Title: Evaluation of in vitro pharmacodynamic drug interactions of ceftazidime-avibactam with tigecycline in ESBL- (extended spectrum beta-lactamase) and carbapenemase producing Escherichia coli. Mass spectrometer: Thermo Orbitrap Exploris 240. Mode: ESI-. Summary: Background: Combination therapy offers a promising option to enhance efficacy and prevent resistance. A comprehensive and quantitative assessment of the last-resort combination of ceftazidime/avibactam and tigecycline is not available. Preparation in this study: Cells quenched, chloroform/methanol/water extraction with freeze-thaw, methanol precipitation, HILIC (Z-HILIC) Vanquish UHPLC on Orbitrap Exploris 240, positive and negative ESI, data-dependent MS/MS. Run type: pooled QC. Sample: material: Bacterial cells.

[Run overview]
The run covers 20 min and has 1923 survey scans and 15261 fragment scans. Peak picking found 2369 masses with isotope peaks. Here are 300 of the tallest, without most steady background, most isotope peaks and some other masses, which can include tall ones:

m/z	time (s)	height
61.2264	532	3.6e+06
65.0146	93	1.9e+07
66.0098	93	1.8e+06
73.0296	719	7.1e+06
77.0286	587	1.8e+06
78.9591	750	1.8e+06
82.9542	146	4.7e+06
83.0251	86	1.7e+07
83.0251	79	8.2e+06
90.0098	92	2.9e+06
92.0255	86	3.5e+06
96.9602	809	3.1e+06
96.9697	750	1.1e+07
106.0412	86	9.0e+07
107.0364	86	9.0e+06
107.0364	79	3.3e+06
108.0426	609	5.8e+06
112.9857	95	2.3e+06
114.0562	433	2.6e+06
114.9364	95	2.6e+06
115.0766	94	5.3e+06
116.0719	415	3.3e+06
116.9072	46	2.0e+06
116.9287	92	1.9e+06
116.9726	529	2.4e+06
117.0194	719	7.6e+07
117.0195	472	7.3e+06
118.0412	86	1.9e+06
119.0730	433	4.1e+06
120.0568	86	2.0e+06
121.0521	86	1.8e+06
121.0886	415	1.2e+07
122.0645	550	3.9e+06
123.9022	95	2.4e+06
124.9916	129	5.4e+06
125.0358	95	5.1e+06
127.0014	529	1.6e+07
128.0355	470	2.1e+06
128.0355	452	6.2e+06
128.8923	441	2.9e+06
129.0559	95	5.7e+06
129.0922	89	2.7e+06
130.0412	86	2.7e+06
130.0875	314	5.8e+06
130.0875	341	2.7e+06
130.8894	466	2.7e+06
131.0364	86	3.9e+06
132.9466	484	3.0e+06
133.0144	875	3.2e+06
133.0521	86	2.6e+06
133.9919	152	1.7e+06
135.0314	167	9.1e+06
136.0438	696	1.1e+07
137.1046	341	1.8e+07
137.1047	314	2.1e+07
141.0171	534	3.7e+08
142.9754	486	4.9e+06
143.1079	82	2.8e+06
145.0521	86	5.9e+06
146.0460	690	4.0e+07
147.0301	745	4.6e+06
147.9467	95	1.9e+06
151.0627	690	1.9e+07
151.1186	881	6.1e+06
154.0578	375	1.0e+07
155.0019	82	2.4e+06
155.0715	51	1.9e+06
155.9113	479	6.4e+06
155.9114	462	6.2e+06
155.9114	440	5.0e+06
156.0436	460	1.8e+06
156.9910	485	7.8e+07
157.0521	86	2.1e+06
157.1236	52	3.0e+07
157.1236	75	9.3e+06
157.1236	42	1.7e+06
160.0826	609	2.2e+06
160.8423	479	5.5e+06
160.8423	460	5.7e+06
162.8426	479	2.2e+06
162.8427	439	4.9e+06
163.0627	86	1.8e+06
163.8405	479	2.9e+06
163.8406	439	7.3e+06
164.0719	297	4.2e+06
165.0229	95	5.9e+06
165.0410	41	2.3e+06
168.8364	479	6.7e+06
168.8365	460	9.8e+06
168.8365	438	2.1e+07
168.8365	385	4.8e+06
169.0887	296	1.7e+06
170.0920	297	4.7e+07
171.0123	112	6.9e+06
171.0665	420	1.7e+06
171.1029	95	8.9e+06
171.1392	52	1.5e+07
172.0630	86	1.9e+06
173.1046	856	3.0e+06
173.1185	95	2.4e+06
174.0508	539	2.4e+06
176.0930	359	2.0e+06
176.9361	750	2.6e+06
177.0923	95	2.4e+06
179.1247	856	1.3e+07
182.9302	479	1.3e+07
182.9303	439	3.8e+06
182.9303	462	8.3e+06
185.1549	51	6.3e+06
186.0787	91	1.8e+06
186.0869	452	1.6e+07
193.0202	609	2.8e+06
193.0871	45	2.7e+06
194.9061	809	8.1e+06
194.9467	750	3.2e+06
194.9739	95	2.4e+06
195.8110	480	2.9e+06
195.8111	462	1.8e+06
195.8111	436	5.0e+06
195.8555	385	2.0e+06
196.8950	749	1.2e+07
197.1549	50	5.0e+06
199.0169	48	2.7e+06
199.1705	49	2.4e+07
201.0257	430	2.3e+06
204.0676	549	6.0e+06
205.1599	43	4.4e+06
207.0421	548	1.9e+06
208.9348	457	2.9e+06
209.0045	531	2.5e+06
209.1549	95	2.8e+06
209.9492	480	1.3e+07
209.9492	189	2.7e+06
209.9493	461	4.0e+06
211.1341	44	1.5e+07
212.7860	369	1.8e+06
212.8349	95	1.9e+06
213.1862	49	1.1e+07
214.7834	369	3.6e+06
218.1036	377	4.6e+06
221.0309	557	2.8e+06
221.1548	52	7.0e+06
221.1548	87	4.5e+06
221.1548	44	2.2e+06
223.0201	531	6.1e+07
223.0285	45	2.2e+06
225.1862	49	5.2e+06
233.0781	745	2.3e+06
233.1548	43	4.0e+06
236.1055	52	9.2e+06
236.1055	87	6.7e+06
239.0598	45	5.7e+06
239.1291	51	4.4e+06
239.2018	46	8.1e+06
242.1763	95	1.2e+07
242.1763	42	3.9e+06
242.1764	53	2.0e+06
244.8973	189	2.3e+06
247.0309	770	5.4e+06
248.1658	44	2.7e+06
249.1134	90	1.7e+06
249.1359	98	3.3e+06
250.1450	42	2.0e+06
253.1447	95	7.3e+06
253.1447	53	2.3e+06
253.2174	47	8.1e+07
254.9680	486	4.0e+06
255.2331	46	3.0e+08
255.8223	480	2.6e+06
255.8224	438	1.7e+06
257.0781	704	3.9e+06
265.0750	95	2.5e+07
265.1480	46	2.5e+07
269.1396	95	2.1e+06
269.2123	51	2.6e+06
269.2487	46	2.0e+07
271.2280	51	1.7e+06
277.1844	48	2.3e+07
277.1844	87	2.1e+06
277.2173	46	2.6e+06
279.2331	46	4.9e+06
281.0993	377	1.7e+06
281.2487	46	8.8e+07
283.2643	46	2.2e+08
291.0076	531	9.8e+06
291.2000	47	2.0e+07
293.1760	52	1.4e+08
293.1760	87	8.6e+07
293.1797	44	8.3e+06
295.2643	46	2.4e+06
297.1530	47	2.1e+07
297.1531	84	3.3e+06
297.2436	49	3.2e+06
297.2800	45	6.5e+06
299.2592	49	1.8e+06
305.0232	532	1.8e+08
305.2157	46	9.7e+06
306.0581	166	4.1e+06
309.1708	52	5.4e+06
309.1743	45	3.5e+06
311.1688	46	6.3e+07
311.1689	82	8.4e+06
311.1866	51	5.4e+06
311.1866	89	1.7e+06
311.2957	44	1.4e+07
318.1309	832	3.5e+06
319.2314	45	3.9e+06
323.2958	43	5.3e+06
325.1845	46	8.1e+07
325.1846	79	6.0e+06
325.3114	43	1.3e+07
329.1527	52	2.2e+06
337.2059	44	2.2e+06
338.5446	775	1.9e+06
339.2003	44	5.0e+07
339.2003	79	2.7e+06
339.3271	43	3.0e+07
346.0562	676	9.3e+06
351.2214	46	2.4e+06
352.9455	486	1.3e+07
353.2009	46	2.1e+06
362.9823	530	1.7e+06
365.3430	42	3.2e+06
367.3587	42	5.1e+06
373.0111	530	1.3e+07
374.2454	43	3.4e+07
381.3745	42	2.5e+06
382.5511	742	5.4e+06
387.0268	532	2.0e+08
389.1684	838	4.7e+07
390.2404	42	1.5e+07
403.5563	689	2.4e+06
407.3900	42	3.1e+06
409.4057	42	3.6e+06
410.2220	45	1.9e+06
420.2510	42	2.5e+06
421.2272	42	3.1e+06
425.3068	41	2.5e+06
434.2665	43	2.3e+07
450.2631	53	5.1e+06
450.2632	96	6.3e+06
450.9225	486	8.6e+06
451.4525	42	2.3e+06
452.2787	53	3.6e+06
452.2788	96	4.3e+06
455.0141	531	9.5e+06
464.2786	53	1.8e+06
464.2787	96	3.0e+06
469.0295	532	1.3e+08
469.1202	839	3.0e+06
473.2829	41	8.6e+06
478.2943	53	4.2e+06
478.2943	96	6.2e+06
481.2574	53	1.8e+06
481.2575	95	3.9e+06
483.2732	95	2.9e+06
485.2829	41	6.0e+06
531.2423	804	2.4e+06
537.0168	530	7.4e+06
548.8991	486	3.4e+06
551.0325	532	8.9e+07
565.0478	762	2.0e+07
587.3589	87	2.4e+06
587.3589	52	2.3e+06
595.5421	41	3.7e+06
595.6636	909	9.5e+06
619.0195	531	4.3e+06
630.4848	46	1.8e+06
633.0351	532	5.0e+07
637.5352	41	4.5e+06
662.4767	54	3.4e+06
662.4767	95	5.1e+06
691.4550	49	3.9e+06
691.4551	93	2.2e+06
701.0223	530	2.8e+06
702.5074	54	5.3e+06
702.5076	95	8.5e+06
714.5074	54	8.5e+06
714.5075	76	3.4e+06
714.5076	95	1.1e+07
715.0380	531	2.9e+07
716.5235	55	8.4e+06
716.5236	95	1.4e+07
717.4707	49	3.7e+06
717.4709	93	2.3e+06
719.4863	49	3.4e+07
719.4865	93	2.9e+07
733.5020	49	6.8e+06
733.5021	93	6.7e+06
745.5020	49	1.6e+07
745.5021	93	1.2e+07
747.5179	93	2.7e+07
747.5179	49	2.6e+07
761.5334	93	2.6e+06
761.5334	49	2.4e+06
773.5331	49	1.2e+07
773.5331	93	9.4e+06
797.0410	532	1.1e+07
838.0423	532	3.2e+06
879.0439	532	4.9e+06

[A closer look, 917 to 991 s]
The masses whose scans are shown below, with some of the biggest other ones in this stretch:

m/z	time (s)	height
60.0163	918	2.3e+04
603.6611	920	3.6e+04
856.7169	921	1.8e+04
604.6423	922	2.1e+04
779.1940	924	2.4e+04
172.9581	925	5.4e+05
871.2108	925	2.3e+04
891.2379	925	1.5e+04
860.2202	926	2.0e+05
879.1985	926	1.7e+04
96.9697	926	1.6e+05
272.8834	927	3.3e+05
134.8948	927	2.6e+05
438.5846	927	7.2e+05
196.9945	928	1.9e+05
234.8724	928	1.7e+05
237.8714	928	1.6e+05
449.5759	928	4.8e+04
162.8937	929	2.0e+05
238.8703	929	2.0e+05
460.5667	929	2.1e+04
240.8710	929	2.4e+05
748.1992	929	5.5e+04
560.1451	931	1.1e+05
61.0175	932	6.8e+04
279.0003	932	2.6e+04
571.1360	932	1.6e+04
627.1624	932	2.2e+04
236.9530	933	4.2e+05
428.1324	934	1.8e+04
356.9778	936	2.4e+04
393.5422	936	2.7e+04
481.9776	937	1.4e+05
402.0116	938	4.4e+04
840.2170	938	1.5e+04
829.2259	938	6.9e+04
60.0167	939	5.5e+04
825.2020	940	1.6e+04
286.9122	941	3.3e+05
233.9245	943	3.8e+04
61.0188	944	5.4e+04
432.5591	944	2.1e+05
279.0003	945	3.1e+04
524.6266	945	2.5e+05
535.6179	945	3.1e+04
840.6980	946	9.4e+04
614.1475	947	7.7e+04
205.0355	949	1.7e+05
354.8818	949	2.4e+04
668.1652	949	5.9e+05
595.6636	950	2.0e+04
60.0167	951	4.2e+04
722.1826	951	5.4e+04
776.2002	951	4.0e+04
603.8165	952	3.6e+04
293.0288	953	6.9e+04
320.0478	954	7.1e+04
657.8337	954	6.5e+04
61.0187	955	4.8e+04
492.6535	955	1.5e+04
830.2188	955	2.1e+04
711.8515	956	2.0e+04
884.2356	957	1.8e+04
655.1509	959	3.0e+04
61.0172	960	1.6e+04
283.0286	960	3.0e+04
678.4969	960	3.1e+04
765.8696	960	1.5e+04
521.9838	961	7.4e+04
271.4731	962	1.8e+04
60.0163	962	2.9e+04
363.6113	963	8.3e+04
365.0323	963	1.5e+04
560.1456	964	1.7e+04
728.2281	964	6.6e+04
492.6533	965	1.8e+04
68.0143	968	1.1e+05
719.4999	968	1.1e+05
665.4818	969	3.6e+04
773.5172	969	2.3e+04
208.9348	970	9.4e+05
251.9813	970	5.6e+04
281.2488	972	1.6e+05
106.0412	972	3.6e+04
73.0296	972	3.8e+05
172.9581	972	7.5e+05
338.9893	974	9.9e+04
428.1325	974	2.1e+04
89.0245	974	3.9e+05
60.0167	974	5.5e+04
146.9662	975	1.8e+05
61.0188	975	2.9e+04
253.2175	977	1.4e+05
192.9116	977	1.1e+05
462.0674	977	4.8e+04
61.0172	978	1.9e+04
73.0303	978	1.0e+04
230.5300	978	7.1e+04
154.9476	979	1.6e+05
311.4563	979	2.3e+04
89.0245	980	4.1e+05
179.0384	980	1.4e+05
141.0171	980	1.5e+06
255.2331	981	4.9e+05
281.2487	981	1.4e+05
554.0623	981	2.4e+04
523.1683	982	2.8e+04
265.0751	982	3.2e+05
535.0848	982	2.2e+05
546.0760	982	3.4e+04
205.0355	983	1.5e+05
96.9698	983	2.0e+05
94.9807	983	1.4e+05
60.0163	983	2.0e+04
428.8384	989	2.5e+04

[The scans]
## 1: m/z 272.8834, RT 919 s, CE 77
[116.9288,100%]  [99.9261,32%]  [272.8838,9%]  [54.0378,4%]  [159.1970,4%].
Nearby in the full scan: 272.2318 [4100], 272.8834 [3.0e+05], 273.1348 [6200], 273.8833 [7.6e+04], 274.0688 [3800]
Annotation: Reads as inorganic or metal-containing ion.

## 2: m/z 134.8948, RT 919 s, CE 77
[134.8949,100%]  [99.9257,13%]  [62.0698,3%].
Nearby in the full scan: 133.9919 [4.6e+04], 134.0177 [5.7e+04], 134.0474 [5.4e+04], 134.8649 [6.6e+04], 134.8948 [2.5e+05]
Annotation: Reads as inorganic or metal-containing ion. A better scan would help confirm this.

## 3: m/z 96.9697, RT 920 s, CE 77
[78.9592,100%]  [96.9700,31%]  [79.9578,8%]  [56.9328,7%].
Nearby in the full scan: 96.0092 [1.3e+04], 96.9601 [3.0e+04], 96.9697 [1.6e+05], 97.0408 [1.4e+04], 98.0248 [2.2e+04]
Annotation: Ion formula probably CH2ClO3-. A better scan would help confirm this.
Structure candidates for CH3ClO3 [M-H]-, most likely first: 21% chloromethanetriol, OC(O)(O)Cl; 79% something else
Peak formulas, by exact mass: 78.9592: CClO2- loss of H2O; 96.9700: CH2ClO3- precursor

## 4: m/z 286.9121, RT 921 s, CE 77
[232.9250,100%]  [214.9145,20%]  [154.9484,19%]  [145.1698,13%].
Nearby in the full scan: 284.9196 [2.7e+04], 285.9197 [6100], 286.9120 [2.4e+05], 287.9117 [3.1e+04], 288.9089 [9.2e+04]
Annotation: Reads as inorganic or metal-containing ion. A better scan would help confirm this.

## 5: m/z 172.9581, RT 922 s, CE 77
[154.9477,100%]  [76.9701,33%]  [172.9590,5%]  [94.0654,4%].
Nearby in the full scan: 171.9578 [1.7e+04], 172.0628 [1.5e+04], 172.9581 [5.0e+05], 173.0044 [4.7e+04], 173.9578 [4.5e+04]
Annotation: Ion formula probably C2H5O5S2-. A better scan would help confirm this.
Peak formulas, by exact mass: 76.9701: CHO2S- loss of CH4O3S; 154.9477: C2H3O4S2- loss of H2O; 172.9590: C2H5O5S2- precursor

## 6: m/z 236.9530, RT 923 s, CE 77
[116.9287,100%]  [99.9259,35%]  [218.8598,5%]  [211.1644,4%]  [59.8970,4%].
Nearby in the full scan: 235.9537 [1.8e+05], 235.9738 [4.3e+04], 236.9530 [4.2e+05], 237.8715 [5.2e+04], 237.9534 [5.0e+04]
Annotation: Reads as inorganic or metal-containing ion. A better scan would help confirm this.

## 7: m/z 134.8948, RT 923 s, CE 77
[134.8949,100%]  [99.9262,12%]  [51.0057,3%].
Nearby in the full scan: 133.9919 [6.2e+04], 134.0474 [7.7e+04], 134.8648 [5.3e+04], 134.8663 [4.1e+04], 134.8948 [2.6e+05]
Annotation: Reads as inorganic or metal-containing ion. A better scan would help confirm this.

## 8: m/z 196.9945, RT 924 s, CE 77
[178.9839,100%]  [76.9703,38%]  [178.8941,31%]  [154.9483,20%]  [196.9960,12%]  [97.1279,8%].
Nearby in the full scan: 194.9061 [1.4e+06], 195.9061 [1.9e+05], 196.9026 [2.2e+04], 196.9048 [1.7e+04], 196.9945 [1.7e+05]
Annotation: Reads as inorganic or metal-containing ion.

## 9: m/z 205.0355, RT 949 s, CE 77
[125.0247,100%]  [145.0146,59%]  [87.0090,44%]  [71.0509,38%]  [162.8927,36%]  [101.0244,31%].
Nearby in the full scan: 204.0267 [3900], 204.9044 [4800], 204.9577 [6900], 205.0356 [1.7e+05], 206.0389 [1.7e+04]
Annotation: The ion is C7H9O7-. Likely class: Carboxylic acids and derivatives.
Peak formulas, by exact mass: 71.0509: C4H7O- loss of C3H2O6; 87.0090: C3H3O3- loss of C4H6O4; 101.0244: C4H5O3- loss of C3H4O4; 125.0247: C6H5O3- loss of CH4O4; 145.0146: C5H5O5- loss of C2H4O2

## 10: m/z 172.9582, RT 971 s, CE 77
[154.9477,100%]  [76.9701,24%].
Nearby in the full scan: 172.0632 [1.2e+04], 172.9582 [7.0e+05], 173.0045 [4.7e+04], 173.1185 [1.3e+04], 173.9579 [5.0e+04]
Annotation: Ion formula probably C2H5O5S2-. A better scan would help confirm this.
Peak formulas, by exact mass: 76.9701: CHO2S- loss of CH4O3S; 154.9477: C2H3O4S2- loss of H2O

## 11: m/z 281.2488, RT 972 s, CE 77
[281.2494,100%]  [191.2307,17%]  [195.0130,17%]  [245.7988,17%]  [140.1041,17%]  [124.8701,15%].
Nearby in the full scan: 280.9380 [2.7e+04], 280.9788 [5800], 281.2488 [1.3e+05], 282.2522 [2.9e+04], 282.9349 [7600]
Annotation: The ion is C18H33O2-.

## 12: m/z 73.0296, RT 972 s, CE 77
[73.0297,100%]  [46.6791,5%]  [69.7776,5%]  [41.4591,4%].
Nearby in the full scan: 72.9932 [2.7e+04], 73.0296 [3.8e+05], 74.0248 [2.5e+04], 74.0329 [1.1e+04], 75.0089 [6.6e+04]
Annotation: The ion is C3H5O2-. A better scan would help confirm this.

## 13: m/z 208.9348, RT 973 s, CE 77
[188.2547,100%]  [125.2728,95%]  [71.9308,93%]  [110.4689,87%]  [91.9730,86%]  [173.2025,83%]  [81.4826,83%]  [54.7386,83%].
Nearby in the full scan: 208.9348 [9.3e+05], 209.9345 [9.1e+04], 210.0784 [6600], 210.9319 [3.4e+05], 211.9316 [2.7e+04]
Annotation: Ion formula probably C5H3Cl2N2OS-. A better scan would help confirm this. Some main peaks are unassigned, so the spectrum may be mixed.

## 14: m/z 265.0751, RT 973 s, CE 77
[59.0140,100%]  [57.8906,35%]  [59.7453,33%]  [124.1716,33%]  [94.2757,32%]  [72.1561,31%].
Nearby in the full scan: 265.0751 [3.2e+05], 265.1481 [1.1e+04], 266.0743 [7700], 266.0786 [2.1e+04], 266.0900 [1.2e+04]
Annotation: The ion is C10H17O6S-. A better scan would help confirm this. Some main peaks are unassigned, so the spectrum may be mixed.

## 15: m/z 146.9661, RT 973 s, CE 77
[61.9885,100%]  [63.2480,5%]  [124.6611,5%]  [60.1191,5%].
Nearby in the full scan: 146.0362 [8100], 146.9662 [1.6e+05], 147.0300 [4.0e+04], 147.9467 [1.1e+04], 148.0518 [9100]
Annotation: Reads as inorganic or metal-containing ion. A better scan would help confirm this.

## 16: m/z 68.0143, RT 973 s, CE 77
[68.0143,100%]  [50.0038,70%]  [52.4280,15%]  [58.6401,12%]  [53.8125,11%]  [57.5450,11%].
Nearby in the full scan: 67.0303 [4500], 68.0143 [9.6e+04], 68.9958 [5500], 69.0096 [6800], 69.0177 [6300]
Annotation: Ion C3H2NO-, likely [M-H]- of C3H3NO; structure open. A better scan would help confirm this.
Peak formulas, by exact mass: 50.0038: C3N- loss of H2O; 68.0143: C3H2NO- precursor

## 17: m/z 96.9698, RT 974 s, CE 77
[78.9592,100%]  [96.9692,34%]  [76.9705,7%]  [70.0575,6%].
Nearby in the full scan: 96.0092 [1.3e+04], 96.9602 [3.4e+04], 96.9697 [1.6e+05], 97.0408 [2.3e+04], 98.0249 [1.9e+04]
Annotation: The ion is H2O4P-. Possibly formed in the source.
Peak formulas, by exact mass: 78.9592: O3P- loss of H2O; 96.9692: H2O4P- precursor

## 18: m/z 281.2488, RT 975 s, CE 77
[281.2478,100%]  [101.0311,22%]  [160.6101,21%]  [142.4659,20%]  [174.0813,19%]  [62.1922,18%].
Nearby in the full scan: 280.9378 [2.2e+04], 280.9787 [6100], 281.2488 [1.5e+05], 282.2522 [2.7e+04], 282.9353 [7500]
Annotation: The ion is C18H33O2-. A better scan would help confirm this.

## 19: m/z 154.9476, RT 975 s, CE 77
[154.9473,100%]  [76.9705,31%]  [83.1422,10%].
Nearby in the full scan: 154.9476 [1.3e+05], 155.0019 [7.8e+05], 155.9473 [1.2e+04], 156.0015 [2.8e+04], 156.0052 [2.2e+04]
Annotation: Ion formula probably C2H3O4S2-. A better scan would help confirm this. The spectrum may be mixed.
Peak formulas, by exact mass: 76.9705: CHO2S- loss of CH2O2S; 154.9473: C2H3O4S2- precursor

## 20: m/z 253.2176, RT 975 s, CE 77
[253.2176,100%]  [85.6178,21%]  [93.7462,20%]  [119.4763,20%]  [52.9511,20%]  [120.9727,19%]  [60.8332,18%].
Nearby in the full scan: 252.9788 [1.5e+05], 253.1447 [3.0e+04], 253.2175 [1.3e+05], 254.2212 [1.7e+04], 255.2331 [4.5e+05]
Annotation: The ion is C16H29O2-. A better scan would help confirm this. Some main peaks are unassigned, so the spectrum may be mixed. The spectrum may be mixed.

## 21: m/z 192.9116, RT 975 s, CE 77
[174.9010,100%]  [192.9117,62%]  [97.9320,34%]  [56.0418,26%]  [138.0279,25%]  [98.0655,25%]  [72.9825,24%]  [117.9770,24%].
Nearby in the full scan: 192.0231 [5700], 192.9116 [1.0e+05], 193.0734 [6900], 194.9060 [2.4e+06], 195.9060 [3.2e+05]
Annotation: Reads as inorganic or metal-containing ion. A better scan would help confirm this.

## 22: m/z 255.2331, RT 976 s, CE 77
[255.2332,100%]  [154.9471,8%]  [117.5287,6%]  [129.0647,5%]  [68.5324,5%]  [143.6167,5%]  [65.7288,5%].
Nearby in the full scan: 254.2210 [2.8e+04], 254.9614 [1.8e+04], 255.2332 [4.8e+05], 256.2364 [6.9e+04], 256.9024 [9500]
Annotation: The ion is C16H31O2-. A better scan would help confirm this.

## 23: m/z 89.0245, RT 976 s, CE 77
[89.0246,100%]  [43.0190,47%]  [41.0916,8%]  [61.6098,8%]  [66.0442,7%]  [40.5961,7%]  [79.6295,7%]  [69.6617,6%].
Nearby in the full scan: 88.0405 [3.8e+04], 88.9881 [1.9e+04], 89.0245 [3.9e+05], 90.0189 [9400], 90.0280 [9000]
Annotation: The ion is C3H5O3-. A better scan would help confirm this.
Peak formulas, by exact mass: 43.0190: C2H3O- loss of CH2O2; 89.0246: C3H5O3- precursor

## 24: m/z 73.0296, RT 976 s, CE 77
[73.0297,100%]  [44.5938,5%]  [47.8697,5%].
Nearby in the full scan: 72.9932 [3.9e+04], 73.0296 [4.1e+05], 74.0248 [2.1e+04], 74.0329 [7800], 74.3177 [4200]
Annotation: Ion formula probably C3H5O2-. A better scan would help confirm this.

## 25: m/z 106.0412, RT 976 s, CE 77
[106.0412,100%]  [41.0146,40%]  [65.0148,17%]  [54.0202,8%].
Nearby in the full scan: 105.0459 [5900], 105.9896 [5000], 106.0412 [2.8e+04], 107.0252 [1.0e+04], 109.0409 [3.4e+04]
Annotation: Ion C5H4N3-, likely [M-H]- of C5H5N3; structure open.
Peak formulas, by exact mass: 65.0148: C3HN2- loss of C2H3N; 106.0412: C5H4N3- precursor

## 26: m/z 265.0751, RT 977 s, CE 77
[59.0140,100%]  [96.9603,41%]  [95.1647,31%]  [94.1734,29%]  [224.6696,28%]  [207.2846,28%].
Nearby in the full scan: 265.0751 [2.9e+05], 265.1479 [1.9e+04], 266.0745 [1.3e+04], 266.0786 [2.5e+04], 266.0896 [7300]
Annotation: The ion is C10H17O6S-. A better scan would help confirm this.
Peak formulas, by exact mass: 59.0140: C2H3O2-; 96.9603: HO4S- loss of C10H16O2

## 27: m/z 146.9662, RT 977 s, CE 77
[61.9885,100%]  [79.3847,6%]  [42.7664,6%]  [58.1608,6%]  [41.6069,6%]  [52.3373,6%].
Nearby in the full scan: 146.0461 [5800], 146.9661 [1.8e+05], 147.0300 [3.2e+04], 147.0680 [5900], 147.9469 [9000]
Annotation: Reads as inorganic or metal-containing ion. A better scan would help confirm this.

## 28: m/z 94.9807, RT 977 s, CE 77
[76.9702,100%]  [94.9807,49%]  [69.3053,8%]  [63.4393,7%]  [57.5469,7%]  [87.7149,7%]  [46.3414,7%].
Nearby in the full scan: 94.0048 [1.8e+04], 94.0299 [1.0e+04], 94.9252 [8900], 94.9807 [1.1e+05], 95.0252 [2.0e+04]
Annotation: The ion is CH3O3S-. A better scan would help confirm this.
Structure candidates for CH4O3S [M-H]-, most likely first: 26% Methanesulfonic acid, CS(=O)(=O)O; 4% C=S(=O)(O)O; 70% something else
Peak formulas, by exact mass: 76.9702: CHO2S- loss of H2O; 94.9807: CH3O3S- precursor

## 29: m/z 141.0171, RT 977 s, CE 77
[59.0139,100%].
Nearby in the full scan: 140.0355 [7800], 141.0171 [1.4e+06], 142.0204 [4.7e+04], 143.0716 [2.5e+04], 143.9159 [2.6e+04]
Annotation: Ion formula probably C4H6NaO4-. Another ion of the same compound would help confirm this.
Peak formulas, by exact mass: 59.0139: C2H3O2- loss of C2H3NaO2

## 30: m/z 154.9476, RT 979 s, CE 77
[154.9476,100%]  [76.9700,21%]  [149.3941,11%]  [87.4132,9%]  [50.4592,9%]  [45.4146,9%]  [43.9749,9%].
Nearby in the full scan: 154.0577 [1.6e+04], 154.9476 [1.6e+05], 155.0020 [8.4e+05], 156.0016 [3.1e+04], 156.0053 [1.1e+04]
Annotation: The ion is C2H3O4S2-. A better scan would help confirm this. The spectrum may be mixed.

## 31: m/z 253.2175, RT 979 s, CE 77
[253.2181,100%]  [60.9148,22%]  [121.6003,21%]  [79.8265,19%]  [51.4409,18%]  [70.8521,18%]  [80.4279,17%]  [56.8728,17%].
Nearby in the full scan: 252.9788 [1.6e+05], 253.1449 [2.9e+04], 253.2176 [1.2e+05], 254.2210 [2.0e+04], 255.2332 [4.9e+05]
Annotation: The ion is C16H29O2-. A better scan would help confirm this. Some main peaks are unassigned, so the spectrum may be mixed. The spectrum may be mixed.

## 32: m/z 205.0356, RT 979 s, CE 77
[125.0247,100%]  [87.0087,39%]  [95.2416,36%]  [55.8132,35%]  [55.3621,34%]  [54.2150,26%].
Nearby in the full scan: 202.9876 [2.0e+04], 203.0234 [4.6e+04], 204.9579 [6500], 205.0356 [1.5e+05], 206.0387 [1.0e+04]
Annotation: Ion C7H9O7-, likely [M-H]- of C7H10O7; structure open.
Structure candidates for C7H10O7 [M-H]-, most likely first: 13% 2-methylisocitrate, CC(O)(C(=O)O)C(CC(=O)O)C(=O)O; 9% 2-methylcitrate, CC(C(=O)O)C(O)(CC(=O)O)C(=O)O; 7% Homocitric acid, O=C(O)CCC(O)(CC(=O)O)C(=O)O; 71% something else
Peak formulas, by exact mass: 87.0087: C3H3O3- loss of C4H6O4; 125.0247: C6H5O3- loss of CH4O4

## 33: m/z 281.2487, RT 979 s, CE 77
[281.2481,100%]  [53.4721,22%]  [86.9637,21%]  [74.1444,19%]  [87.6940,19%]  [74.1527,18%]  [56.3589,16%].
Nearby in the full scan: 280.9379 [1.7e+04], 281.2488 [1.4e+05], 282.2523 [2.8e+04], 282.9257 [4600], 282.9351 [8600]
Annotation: The ion is C18H33O2-. A better scan would help confirm this. Some main peaks are unassigned, so the spectrum may be mixed.

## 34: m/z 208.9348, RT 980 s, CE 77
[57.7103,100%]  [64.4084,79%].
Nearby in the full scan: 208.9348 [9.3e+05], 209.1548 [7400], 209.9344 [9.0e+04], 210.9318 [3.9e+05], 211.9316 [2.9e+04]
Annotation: Ion formula probably C5H3Cl2N2OS-. A better scan would help confirm this. Some main peaks are unassigned, so the spectrum may be mixed.

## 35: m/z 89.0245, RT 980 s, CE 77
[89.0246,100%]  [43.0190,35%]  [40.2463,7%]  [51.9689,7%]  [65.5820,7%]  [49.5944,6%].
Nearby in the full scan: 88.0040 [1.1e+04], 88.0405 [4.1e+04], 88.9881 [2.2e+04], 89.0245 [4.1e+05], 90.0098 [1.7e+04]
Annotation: The ion is C3H5O3-. A better scan would help confirm this.
Peak formulas, by exact mass: 43.0190: C2H3O- loss of CH2O2; 89.0246: C3H5O3- precursor

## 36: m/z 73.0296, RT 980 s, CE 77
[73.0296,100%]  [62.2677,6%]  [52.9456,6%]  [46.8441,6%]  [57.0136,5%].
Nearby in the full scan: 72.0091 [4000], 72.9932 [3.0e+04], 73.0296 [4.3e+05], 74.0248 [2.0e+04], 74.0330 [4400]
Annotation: Ion formula probably C3H5O2-. A better scan would help confirm this.

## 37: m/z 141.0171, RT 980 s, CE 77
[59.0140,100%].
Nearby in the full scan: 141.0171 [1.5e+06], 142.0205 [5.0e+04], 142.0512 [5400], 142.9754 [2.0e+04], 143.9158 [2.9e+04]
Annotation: Ion formula probably C4H6NaO4-. Another ion of the same compound would help confirm this.
Peak formulas, by exact mass: 59.0140: C2H3O2- loss of C2H3NaO2

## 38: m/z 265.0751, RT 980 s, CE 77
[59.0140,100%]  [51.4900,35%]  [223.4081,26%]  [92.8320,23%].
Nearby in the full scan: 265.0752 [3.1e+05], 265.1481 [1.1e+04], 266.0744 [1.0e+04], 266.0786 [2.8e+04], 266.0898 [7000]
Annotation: Ion formula probably C10H17O6S-. A better scan would help confirm this.
Peak formulas, by exact mass: 59.0140: C2H3O2-

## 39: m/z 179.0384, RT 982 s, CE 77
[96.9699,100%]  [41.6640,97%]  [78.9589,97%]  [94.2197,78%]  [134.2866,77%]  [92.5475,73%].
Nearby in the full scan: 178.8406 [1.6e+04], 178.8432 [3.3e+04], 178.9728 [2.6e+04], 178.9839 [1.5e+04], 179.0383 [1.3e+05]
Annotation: Ion formula probably C6H11O4S-. A better scan would help confirm this. Some main peaks are unassigned, so the spectrum may be mixed.

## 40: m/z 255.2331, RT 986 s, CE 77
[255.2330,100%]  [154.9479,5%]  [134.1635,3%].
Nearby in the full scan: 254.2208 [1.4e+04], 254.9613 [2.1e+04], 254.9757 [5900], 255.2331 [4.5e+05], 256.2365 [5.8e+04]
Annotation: The ion is C16H31O2-. A better scan would help confirm this.

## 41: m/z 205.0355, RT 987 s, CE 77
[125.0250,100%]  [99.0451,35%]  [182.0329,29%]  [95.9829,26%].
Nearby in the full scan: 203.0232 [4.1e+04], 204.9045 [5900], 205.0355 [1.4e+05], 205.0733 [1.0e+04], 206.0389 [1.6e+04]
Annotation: [M-H]- of C7H10O7; best candidate, uncertain: 2-methylcitrate, CC(C(=O)O)C(O)(CC(=O)O)C(=O)O.
Structure candidates for C7H10O7 [M-H]-, most likely first: 51% 2-methylcitrate, CC(C(=O)O)C(O)(CC(=O)O)C(=O)O; 17% Homocitric acid, O=C(O)CCC(O)(CC(=O)O)C(=O)O; 16% 3-(carboxymethyl)-3-hydroxypentanedioic acid, O=C(O)CC(O)(CC(=O)O)CC(=O)O; 16% something else
Peak formulas, by exact mass: 99.0451: C5H7O2- loss of C2H2O5; 125.0250: C6H5O3- loss of CH4O4

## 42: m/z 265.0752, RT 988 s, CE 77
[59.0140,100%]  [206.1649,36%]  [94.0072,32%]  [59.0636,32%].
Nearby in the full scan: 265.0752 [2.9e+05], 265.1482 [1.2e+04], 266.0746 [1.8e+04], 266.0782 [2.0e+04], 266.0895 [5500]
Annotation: The ion is C10H17O6S-. A better scan would help confirm this.
Peak formulas, by exact mass: 59.0140: C2H3O2-

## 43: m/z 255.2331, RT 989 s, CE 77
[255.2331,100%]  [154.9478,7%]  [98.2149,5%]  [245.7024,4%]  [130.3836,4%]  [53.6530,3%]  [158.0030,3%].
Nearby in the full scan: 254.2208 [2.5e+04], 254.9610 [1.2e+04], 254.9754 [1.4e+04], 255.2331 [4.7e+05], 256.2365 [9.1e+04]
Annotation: The ion is C16H31O2-. A better scan would help confirm this.

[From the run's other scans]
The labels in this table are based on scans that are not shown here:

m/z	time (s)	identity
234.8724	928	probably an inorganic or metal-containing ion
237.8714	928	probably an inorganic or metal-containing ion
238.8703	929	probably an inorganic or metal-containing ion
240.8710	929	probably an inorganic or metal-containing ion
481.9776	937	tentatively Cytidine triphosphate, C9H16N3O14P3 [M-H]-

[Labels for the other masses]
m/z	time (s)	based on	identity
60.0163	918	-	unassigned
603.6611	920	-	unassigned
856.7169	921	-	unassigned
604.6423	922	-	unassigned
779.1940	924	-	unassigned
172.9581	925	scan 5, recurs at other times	tentatively C2H5O5S2- (perhaps background, or a peak's tail)
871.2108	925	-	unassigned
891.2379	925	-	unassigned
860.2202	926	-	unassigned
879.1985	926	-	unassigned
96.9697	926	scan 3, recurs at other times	tentatively CH2ClO3- (perhaps background, or a peak's tail)
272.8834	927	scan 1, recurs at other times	probably an inorganic or metal-containing ion (perhaps background, or a peak's tail)
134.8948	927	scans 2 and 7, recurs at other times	probably an inorganic or metal-containing ion (perhaps background, or a peak's tail)
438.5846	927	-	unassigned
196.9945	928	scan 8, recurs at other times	probably an inorganic or metal-containing ion (perhaps background, or a peak's tail)
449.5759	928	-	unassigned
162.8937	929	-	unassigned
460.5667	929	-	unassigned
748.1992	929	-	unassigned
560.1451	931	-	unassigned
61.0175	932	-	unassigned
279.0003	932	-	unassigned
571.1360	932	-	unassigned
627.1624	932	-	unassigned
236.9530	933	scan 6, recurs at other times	probably an inorganic or metal-containing ion (perhaps background, or a peak's tail)
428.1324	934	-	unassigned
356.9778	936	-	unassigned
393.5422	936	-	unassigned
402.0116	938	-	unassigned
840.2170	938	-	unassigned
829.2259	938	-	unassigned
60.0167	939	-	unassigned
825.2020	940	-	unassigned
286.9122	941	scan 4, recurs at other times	probably an inorganic or metal-containing ion (perhaps background, or a peak's tail)
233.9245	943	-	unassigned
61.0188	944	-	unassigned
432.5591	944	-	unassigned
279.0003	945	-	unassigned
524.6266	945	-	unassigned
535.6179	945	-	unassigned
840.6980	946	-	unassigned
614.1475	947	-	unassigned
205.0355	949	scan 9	C7H9O7-
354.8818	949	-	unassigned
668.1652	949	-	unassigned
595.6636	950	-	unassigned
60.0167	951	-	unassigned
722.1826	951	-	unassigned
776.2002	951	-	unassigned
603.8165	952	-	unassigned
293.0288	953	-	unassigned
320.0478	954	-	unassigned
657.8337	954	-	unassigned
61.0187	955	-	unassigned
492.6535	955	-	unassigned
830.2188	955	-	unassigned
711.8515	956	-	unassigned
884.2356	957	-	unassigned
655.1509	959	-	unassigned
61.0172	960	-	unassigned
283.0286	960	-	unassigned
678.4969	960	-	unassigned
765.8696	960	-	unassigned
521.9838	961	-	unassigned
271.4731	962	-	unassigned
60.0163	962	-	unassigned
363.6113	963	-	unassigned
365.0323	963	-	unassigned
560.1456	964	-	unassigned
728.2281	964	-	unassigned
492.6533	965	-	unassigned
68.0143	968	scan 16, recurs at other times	probably C3H3NO [M-H]- (perhaps background, or a peak's tail)
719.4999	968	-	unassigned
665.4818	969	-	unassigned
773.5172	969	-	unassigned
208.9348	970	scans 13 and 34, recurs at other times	tentatively C5H3Cl2N2OS- (the spectrum may be mixed) (perhaps background, or a peak's tail)
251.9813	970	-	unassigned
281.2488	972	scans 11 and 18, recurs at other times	probably C18H33O2- (perhaps background, or a peak's tail)
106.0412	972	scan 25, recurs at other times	probably C5H5N3 [M-H]- (perhaps background, or a peak's tail)
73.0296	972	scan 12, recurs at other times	probably C3H5O2- (perhaps background, or a peak's tail)
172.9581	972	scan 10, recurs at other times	tentatively C2H5O5S2- (perhaps background, or a peak's tail)
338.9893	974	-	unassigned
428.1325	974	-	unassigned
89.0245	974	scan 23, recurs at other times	probably C3H5O3- (perhaps background, or a peak's tail)
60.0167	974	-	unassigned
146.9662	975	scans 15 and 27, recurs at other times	probably an inorganic or metal-containing ion (perhaps background, or a peak's tail)
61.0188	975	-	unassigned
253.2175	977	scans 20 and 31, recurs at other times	probably C16H29O2- (the spectrum may be mixed) (perhaps background, or a peak's tail)
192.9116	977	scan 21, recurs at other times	probably an inorganic or metal-containing ion (perhaps background, or a peak's tail)
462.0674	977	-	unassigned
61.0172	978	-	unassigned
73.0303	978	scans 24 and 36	tentatively C3H5O2-
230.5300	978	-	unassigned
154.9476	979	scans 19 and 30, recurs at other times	tentatively C2H3O4S2- (the spectrum may be mixed) (perhaps background, or a peak's tail)
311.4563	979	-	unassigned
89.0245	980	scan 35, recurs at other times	probably C3H5O3- (perhaps background, or a peak's tail)
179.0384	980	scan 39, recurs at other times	tentatively C6H11O4S- (the spectrum may be mixed) (perhaps background, or a peak's tail)
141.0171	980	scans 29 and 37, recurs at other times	tentatively C4H6NaO4- (perhaps background, or a peak's tail)
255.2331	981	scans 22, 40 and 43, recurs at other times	probably C16H31O2- (perhaps background, or a peak's tail)
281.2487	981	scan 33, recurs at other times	probably C18H33O2- (the spectrum may be mixed) (perhaps background, or a peak's tail)
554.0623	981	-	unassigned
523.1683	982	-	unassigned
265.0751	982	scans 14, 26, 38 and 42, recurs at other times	probably C10H17O6S- (the spectrum may be mixed) (perhaps background, or a peak's tail)
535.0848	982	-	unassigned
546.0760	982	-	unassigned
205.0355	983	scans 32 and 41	tentatively 2-methylcitrate, C7H10O7 [M-H]-
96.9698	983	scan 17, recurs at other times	probably H2O4P- (perhaps background, or a peak's tail)
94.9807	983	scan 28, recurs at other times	probably CH3O3S- (perhaps background, or a peak's tail)
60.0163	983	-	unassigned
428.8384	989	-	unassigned